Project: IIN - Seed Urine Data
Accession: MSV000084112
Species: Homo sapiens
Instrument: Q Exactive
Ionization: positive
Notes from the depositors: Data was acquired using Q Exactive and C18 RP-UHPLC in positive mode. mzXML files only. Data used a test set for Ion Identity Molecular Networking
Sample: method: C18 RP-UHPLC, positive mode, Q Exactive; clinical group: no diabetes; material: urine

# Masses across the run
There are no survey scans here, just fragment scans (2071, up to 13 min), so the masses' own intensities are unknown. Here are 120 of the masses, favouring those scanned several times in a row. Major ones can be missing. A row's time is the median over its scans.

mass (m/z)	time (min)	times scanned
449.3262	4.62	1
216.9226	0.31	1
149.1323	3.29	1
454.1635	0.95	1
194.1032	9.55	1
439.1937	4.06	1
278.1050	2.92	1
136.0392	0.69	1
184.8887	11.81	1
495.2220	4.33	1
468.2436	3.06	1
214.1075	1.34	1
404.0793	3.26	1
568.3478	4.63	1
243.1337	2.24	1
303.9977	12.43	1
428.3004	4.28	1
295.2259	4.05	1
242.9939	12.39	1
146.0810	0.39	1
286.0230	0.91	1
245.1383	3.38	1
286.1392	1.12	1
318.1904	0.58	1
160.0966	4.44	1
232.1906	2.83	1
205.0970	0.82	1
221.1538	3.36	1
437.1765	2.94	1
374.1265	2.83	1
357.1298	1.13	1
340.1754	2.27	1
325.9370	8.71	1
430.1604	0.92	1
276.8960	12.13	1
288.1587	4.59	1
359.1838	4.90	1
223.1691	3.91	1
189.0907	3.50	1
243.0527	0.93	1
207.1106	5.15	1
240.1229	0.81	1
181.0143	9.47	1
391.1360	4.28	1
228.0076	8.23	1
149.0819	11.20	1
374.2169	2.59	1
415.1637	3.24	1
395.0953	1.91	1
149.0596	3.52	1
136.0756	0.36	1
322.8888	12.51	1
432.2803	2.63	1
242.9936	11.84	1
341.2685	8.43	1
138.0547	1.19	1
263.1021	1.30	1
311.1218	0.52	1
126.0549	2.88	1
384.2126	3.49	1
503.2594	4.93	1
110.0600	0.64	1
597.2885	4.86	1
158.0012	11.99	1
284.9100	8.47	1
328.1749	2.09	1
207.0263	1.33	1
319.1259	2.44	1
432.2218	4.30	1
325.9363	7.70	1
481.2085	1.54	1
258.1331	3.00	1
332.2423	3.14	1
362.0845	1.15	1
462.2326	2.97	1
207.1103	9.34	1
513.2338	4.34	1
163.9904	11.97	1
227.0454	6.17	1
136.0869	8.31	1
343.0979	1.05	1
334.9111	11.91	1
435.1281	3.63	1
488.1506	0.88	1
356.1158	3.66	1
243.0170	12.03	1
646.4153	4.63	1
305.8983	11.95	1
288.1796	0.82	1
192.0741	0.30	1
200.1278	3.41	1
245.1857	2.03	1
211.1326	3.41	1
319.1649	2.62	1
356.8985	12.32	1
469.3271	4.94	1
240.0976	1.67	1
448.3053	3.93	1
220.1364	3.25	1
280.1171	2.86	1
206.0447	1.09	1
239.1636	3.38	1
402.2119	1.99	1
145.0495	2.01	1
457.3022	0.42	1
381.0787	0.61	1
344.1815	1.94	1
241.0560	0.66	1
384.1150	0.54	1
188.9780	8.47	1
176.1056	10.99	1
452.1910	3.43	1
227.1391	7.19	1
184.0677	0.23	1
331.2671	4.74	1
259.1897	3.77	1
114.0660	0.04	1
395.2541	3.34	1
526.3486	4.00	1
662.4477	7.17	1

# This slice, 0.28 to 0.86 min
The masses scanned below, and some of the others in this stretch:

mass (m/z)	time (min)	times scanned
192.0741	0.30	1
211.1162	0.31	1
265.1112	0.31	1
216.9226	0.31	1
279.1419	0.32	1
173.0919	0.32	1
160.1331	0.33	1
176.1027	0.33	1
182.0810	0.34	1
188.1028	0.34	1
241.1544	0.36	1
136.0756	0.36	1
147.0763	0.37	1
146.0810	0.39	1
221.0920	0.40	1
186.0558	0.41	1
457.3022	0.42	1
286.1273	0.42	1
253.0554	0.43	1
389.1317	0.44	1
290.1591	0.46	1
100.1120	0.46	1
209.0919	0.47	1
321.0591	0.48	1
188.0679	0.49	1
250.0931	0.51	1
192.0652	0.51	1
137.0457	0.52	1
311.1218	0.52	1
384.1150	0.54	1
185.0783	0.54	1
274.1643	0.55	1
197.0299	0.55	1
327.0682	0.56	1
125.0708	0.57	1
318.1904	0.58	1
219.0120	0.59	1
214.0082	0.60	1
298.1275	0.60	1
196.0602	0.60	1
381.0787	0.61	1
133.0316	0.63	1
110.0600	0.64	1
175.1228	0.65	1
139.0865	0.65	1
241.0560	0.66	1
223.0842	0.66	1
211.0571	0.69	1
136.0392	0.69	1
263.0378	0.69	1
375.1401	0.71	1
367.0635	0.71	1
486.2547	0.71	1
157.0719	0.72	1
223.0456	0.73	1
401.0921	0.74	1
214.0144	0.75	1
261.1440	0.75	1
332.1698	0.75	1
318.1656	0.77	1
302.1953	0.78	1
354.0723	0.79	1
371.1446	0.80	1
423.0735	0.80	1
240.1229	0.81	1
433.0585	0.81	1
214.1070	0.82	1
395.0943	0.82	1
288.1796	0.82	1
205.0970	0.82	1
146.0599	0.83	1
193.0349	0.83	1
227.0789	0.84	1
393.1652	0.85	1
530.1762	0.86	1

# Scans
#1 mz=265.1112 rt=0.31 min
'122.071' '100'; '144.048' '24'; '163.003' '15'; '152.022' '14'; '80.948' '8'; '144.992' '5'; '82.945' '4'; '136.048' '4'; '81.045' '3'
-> Ion formula probably C12H17N4OS+. This spectrum alone may not be enough to confirm it. Confidence 0.67.
Peak assignments: m/z 144.048 C6H10NOS+ | m/z 122.071 C6H8N3+

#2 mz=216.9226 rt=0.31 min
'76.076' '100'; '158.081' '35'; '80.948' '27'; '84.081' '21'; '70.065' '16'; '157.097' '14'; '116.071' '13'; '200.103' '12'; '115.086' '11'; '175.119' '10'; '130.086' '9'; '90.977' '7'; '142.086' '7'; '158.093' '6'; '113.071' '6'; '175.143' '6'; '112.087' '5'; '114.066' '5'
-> Unknown.

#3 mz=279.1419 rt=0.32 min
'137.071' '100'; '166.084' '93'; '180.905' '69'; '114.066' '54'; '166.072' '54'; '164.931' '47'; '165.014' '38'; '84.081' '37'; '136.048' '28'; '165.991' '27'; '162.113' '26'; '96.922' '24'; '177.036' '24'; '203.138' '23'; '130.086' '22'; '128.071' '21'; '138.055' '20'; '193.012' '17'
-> By mass alone: 162.113 C7H16NO3+, 137.071 C7H9N2O+, 130.086 C6H12NO2+, 128.071 C6H10NO2+, 114.066 C4H8N3O+, 84.081 C5H10N+. Often a marker: 84.081 (lysine or pipecolate immonium); isomers are possible.

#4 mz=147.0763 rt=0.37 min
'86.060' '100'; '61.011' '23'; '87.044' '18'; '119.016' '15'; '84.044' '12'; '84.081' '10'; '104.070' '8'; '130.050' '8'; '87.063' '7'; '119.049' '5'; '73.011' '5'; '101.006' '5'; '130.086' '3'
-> [M+H]+ of C5H10N2O3; best candidate, uncertain: 4-Ureido-butyric acid, NC(=O)NCCCC(=O)O. Confidence 0.65. Likely class: Carboxylic acids and derivatives.
Peak assignments: m/z 130.050 C5H8NO3+ loss of NH3 | m/z 104.070 C4H10NO2+ loss of HNCO | m/z 87.044 C4H7O2+ loss of CH4N2O | m/z 86.060 C4H8NO+ loss of CH3NO2 | m/z 84.044 C4H6NO+ loss of CH5NO2
Ranked candidates for C5H10N2O3 [M+H]+: 4-Ureido-butyric acid, NC(=O)NCCCC(=O)O, p=0.65 | not listed, p=0.35

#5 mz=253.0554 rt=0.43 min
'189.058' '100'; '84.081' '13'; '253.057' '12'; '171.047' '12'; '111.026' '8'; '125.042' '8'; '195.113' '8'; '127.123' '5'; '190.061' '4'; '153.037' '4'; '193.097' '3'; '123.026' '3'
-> Unassigned.

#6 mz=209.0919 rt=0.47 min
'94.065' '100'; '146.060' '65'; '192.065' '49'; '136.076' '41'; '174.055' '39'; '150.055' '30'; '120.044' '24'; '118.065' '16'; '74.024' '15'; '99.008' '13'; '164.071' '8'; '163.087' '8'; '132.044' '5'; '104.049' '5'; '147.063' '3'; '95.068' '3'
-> [M+H]+, C10H12N2O3, Nc1ccccc1C(=O)CC(N)C(=O)O, Kynurenine [level 2].
Peak assignments: m/z 192.065 C10H10NO3+ loss of NH3 | m/z 174.055 C10H8NO2+ loss of H2O + NH3 | m/z 164.071 C9H10NO2+ loss of CH3NO | m/z 163.087 C9H11N2O+ loss of CH2O2 | m/z 150.055 C8H8NO2+ loss of C2H5NO | m/z 146.060 C9H8NO+ loss of CH5NO2 | m/z 136.076 C8H10NO+ (piece *CC(=O)c1ccccc1N) | m/z 132.044 C8H6NO+ loss of C2H7NO2 | m/z 120.044 C7H6NO+ (piece *C(=O)c1ccccc1N) | m/z 118.065 C8H8N+ loss of C2H5NO3 | m/z 104.049 C7H6N+ | m/z 99.008 C4H3O3+ | m/z 94.065 C6H8N+ (piece *c1ccccc1N) | m/z 74.024 C2H4NO2+

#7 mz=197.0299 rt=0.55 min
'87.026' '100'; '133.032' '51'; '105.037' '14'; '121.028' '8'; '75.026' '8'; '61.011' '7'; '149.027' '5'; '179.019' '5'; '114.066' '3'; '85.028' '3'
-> C6H13O3S2+; most likely C6H12O3S2 as [M+H]+. No structure assigned. Confidence 0.84.
Peak assignments: m/z 179.019 C6H11O2S2+ loss of H2O | m/z 149.027 C5H9O3S+ loss of CH4S | m/z 133.032 C5H9O2S+ loss of CH4OS | m/z 105.037 C4H9OS+ loss of C2H4O2S | m/z 87.026 C4H7S+ | m/z 75.026 C3H7S+ | m/z 61.011 C2H5S+

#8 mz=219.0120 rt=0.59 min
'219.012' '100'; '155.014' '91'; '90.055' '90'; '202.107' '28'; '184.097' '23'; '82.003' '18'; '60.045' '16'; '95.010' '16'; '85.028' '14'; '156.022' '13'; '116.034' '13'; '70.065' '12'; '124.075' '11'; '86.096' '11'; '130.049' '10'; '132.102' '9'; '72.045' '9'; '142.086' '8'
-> Elutes with scan 7, and together they fit one molecule, C6H12O3S2, as [M+H]+ there and [M+Na]+ here. Going by this scan only: By mass alone: 85.028 C4H5O2+.

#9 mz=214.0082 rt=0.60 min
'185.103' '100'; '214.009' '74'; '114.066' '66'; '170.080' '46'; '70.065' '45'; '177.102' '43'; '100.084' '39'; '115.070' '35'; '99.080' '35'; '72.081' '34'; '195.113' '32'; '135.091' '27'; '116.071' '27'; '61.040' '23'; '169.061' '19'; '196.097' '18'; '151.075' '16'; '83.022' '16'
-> No confident match or formula.

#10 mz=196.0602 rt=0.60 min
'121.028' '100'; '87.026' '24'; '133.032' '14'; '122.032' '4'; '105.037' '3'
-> Neutral losses: C2H5NO2 to 121.028. Ranked ion formulas (unconfirmed): C9H10NO4+, score 0.74. Top candidate: [M+H]+ of C9H9NO4.

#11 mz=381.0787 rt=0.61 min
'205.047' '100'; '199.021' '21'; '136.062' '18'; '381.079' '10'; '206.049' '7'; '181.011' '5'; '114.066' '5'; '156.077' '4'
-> C15H18NaO10+; most likely C15H18O10 as [M+Na]+. No structure assigned. Confidence 0.99.
Peak assignments: m/z 381.079 precursor | m/z 205.047 C9H10NaO4+ | m/z 199.021 C6H8NaO6+ | m/z 181.011 C6H6NaO5+

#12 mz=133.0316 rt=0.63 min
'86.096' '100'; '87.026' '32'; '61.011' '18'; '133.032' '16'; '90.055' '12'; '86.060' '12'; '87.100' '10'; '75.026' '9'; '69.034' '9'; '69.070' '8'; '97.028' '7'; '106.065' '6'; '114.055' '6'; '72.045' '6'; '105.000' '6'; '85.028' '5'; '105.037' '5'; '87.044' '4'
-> Neutral losses: CH2O2 to 87.026. By mass alone: 85.028 C4H5O2+, 72.045 C3H6NO+, 69.070 C5H9+, 69.034 C4H5O+.

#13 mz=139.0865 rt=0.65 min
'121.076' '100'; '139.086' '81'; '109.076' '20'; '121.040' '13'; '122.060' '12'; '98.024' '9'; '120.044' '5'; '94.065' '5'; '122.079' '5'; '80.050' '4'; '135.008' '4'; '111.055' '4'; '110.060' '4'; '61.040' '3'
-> C7H11N2O+; most likely C7H10N2O as [M+H]+. No structure assigned. Confidence 0.81.
Peak assignments: m/z 139.086 precursor | m/z 122.060 C7H8NO+ loss of NH3 | m/z 121.076 C7H9N2+ loss of H2O | m/z 109.076 C6H9N2+ loss of CH2O | m/z 94.065 C6H8N+ loss of CH3NO | m/z 80.050 C5H6N+ loss of C2H5NO

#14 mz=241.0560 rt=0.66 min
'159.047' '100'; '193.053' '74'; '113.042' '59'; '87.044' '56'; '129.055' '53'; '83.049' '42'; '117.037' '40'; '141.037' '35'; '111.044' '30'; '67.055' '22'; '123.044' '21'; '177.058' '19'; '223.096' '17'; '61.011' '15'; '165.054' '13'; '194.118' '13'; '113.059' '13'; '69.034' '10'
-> Ion formula probably C8H17O4S2+. Confidence 0.55.
Peak assignments: m/z 193.053 C7H13O4S+ loss of CH4S | m/z 177.058 C7H13O3S+ loss of CH4OS | m/z 159.047 C7H11O2S+ | m/z 141.037 C7H9OS+ | m/z 129.055 C6H9O3+ | m/z 123.044 C7H7O2+ | m/z 117.037 C5H9OS+ | m/z 113.059 C6H9O2+ | m/z 113.042 C6H9S+ | m/z 111.044 C6H7O2+ | m/z 87.044 C4H7O2+ | m/z 83.049 C5H7O+ | m/z 69.034 C4H5O+ | m/z 67.055 C5H7+ | m/z 61.011 C2H5S+

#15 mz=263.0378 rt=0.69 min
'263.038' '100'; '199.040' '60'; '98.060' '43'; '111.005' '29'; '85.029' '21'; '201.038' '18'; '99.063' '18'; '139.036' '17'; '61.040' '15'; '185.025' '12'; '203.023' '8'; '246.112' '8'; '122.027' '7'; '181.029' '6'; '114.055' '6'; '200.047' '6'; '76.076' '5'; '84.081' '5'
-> By mass alone: 85.029 C4H5O2+.

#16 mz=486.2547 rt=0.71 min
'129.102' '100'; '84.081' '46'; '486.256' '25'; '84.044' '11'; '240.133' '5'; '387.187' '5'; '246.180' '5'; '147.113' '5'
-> Ion formula C21H36N5O8+; adduct and structure open. Confidence 0.91.
Peak assignments: m/z 486.256 precursor | m/z 387.187 C16H27N4O7+ loss of C5H9NO | m/z 246.180 C11H24N3O3+ | m/z 240.133 C11H18N3O3+ | m/z 147.113 C6H15N2O2+ | m/z 129.102 C6H13N2O+ | m/z 84.081 C5H10N+ | m/z 84.044 C4H6NO+

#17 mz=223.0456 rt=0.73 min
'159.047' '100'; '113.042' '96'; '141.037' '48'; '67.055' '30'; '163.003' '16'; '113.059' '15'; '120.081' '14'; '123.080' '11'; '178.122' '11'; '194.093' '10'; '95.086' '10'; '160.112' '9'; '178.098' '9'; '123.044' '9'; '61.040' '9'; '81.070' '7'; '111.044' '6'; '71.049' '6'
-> Ranked ion formulas (unconfirmed): C8H15O3S2+, score 0.33.

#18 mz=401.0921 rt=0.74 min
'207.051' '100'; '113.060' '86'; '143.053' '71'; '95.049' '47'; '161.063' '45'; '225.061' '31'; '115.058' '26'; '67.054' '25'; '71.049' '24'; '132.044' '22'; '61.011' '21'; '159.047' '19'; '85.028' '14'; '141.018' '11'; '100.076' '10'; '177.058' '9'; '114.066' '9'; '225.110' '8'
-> The ion is best explained as C16H14FN8O2S+.
Peak assignments: m/z 225.061 C9H10FN4S+ | m/z 132.044 C8H6NO+ | m/z 113.060 C6H9O2+ | m/z 95.049 C6H7O+ | m/z 85.028 C4H5O2+ | m/z 71.049 C4H7O+ | m/z 67.054 C5H7+ | m/z 61.011 C2H5S+

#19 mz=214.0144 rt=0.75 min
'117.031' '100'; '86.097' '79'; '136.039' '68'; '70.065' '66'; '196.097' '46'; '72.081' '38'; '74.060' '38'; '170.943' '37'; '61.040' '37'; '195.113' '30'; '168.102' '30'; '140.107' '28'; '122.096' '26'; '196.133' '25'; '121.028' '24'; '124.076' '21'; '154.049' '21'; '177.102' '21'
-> No confident match or formula.

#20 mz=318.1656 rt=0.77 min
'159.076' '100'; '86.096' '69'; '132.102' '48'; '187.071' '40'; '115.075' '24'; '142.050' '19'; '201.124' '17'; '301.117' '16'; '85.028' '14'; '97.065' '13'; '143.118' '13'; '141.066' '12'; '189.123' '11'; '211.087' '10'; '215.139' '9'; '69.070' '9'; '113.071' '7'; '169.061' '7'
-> C13H24N3O6+; most likely C13H23N3O6 as [M+H]+. No structure assigned. Confidence 0.95.
Peak assignments: m/z 215.139 C10H19N2O3+ | m/z 201.124 C9H17N2O3+ | m/z 189.123 C8H17N2O3+ | m/z 187.071 C7H11N2O4+ | m/z 169.061 C7H9N2O3+ | m/z 159.076 C6H11N2O3+ | m/z 143.118 C7H15N2O+ | m/z 142.050 C6H8NO3+ | m/z 141.066 C6H9N2O2+ | m/z 132.102 C6H14NO2+ | m/z 115.075 C6H11O2+ | m/z 113.071 C5H9N2O+ | m/z 97.065 C6H9O+ | m/z 86.096 C5H12N+ | m/z 85.028 C4H5O2+ | m/z 69.070 C5H9+

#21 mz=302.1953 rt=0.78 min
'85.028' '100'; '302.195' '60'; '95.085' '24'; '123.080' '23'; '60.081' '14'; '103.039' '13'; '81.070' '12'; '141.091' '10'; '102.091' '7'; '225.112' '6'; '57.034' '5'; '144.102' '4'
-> Fragments are those of a acylcarnitine. Mass fits CAR 8:1;O, C15H27NO5, as [M+H]+.
Peak assignments: m/z 302.195 precursor | m/z 225.112 C12H17O4+ | m/z 141.091 C8H13O2+ | m/z 123.080 C8H11O+ | m/z 103.039 C4H7O3+ | m/z 102.091 C5H12NO+ | m/z 95.085 C7H11+ | m/z 85.028 C4H5O2+ | m/z 81.070 C6H9+ | m/z 60.081 C3H10N+ | m/z 57.034 C3H5O+

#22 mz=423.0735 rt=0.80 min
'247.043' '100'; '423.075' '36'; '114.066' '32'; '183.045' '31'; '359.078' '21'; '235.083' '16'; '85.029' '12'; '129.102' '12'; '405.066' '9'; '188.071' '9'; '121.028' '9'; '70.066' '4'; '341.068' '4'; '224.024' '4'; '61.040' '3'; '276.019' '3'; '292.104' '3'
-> Neutral losses: C6H8O6 to 247.043. By mass alone: 129.102 C6H13N2O+, 114.066 C4H8N3O+, 85.029 C4H5O2+.

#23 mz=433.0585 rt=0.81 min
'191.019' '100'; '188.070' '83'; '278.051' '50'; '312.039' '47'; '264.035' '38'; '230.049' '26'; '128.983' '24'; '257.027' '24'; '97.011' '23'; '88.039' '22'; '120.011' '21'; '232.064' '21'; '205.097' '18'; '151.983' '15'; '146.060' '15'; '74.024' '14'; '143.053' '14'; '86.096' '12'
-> Neutral losses: C6H8O6 to 257.027. By mass alone: 88.039 C3H6NO2+, 86.096 C5H12N+, 74.024 C2H4NO2+.

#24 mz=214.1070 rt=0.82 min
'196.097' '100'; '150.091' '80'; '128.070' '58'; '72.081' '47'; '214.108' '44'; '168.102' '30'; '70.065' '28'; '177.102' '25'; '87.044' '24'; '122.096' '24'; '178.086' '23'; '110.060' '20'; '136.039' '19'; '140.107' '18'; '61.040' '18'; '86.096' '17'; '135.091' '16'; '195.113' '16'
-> C10H16NO4+; most likely C10H15NO4 as [M+H]+. No structure assigned. Confidence 0.73.
Peak assignments: m/z 214.108 precursor | m/z 196.097 C10H14NO3+ loss of H2O | m/z 178.086 C10H12NO2+ loss of 2 H2O | m/z 168.102 C9H14NO2+ loss of CH2O2 | m/z 150.091 C9H12NO+ loss of CH2O2 + H2O | m/z 140.107 C8H14NO+ loss of C2H2O3 | m/z 136.039 C7H6NO2+ | m/z 128.070 C6H10NO2+ loss of C4H6O2 | m/z 122.096 C8H12N+ loss of C2H4O4 | m/z 110.060 C6H8NO+ | m/z 87.044 C4H7O2+ | m/z 86.096 C5H12N+ | m/z 72.081 C4H10N+ | m/z 70.065 C4H8N+

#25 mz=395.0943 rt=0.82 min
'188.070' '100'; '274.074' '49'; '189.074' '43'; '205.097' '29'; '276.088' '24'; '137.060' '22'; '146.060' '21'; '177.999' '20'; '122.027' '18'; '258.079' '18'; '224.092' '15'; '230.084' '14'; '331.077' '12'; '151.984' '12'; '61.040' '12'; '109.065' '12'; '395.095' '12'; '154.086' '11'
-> By mass alone: 109.065 C7H9O+.

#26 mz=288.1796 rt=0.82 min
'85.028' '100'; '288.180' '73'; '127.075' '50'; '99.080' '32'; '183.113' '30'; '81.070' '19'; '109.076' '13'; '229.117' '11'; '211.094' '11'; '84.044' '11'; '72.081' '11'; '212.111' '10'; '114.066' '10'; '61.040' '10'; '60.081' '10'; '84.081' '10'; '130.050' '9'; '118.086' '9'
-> Lipid: CAR 7:1;O (C14H25NO5, [M+H]+).
Peak assignments: m/z 288.180 precursor | m/z 130.050 C5H8NO3+ | m/z 127.075 C7H11O2+ | m/z 118.086 C5H12NO2+ | m/z 99.080 C6H11O+ | m/z 85.028 C4H5O2+ | m/z 84.081 C5H10N+ | m/z 84.044 C4H6NO+ | m/z 81.070 C6H9+ | m/z 72.081 C4H10N+ | m/z 60.081 C3H10N+

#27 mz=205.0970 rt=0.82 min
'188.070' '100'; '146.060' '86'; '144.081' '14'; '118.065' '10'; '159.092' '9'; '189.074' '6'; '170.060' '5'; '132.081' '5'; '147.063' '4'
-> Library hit: Tryptophan; C11H12N2O2; [M+H]+; NC(Cc1c[nH]c2ccccc12)C(=O)O. Alternative with the same formula: O=C(O)CNCc1c[nH]c2ccccc12.
Peak assignments: m/z 188.070 C11H10NO2+ loss of NH3 | m/z 170.060 C11H8NO+ loss of H2O + NH3 | m/z 159.092 C10H11N2+ loss of CH2O2 | m/z 146.060 C9H8NO+ loss of C2H5NO | m/z 144.081 C10H10N+ loss of CH3NO2 | m/z 132.081 C9H10N+ loss of C2H3NO2 | m/z 118.065 C8H8N+ loss of C3H5NO2

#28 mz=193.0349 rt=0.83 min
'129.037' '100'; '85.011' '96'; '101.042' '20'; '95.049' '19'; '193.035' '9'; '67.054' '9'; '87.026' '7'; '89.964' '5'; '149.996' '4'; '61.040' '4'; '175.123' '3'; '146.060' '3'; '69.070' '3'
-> Ranked ion formulas (unconfirmed): C7H13O2S2+, score 0.60. If C7H13O2S2+: fragments: 129.037 C6H9OS+, 101.042 C5H9S+, 95.049 C6H7O+, 87.026 C4H7S+, 85.011 C4H5S+, 67.054 C5H7+.

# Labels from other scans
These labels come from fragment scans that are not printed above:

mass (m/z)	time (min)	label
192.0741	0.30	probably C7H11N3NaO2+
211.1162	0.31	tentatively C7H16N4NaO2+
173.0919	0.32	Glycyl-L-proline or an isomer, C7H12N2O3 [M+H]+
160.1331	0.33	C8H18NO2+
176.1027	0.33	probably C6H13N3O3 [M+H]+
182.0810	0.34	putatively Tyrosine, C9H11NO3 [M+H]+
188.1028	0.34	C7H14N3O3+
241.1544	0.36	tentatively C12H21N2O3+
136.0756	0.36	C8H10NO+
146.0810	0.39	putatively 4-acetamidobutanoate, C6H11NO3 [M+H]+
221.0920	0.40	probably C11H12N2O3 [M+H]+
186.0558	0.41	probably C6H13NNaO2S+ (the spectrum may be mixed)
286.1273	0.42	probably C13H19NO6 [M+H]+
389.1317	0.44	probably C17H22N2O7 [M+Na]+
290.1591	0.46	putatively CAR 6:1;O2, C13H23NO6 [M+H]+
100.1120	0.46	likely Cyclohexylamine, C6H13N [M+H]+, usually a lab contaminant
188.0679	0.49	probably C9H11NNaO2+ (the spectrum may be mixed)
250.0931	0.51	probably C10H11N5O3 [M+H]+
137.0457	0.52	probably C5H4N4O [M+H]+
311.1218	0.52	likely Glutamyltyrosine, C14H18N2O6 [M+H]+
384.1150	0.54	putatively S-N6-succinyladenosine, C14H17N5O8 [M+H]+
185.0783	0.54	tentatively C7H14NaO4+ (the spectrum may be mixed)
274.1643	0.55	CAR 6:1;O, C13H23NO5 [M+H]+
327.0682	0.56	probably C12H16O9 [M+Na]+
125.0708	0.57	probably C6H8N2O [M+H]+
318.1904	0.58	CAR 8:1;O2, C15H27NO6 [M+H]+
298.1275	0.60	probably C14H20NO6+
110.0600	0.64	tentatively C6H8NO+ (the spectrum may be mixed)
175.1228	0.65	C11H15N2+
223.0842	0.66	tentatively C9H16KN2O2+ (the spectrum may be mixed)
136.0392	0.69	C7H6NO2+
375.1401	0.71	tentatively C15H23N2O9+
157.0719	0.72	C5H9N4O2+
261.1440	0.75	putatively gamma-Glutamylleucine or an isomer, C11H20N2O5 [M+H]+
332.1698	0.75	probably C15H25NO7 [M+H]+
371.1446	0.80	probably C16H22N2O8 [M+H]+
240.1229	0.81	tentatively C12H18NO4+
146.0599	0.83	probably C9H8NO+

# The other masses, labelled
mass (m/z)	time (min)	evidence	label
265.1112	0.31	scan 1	tentatively C12H17N4OS+
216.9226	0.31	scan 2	unlabelled
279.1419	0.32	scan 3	unlabelled
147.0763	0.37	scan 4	tentatively 4-Ureido-butyric acid, C5H10N2O3 [M+H]+
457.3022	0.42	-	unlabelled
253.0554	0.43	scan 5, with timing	probably [M+2Na-H]+ of the molecule that gives 209.0919 (putatively Kynurenine)
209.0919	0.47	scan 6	putatively Kynurenine, C10H12N2O3 [M+H]+
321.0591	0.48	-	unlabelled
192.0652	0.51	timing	probably [M+H-NH3]+ of the molecule that gives 209.0919 (putatively Kynurenine)
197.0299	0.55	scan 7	probably C6H12O3S2 [M+H]+
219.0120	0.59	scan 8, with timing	probably [M+Na]+ of the molecule that gives 197.0299 (C6H12O3S2)
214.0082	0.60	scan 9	unlabelled
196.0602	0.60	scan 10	unlabelled
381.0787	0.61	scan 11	probably C15H18O10 [M+Na]+
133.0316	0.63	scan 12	unlabelled
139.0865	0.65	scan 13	probably C7H10N2O [M+H]+
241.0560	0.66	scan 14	tentatively C8H17O4S2+
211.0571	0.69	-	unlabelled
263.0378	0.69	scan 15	unlabelled
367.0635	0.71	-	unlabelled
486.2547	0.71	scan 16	C21H36N5O8+
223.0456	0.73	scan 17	unlabelled
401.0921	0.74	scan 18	C16H14FN8O2S+
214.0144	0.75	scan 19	unlabelled
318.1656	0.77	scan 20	probably C13H23N3O6 [M+H]+
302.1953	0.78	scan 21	CAR 8:1;O, C15H27NO5 [M+H]+
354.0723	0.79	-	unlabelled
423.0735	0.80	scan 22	unlabelled
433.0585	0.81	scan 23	unlabelled
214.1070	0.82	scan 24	probably C10H15NO4 [M+H]+
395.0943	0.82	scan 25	unlabelled
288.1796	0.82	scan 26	CAR 7:1;O, C14H25NO5 [M+H]+
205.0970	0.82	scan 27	putatively Tryptophan or an isomer, C11H12N2O2 [M+H]+
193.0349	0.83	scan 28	unlabelled
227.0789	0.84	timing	probably [M+Na]+ of the molecule that gives 205.0970 (putatively Tryptophan or an isomer)
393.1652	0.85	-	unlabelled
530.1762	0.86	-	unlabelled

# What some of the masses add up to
- At 0.47 min, 3 masses probably come from one molecule, putatively Kynurenine (C10H12N2O3): 209.0919 [M+H]+, 253.0554 [M+2Na-H]+ and 192.0652 [M+H-NH3]+.
- At 0.55 min, 2 masses probably come from one molecule, C6H12O3S2: 197.0299 [M+H]+ and 219.0120 [M+Na]+.
- At 0.82 min, 2 masses probably come from one molecule, putatively Tryptophan or an isomer (C11H12N2O2): 205.0970 [M+H]+ and 227.0789 [M+Na]+.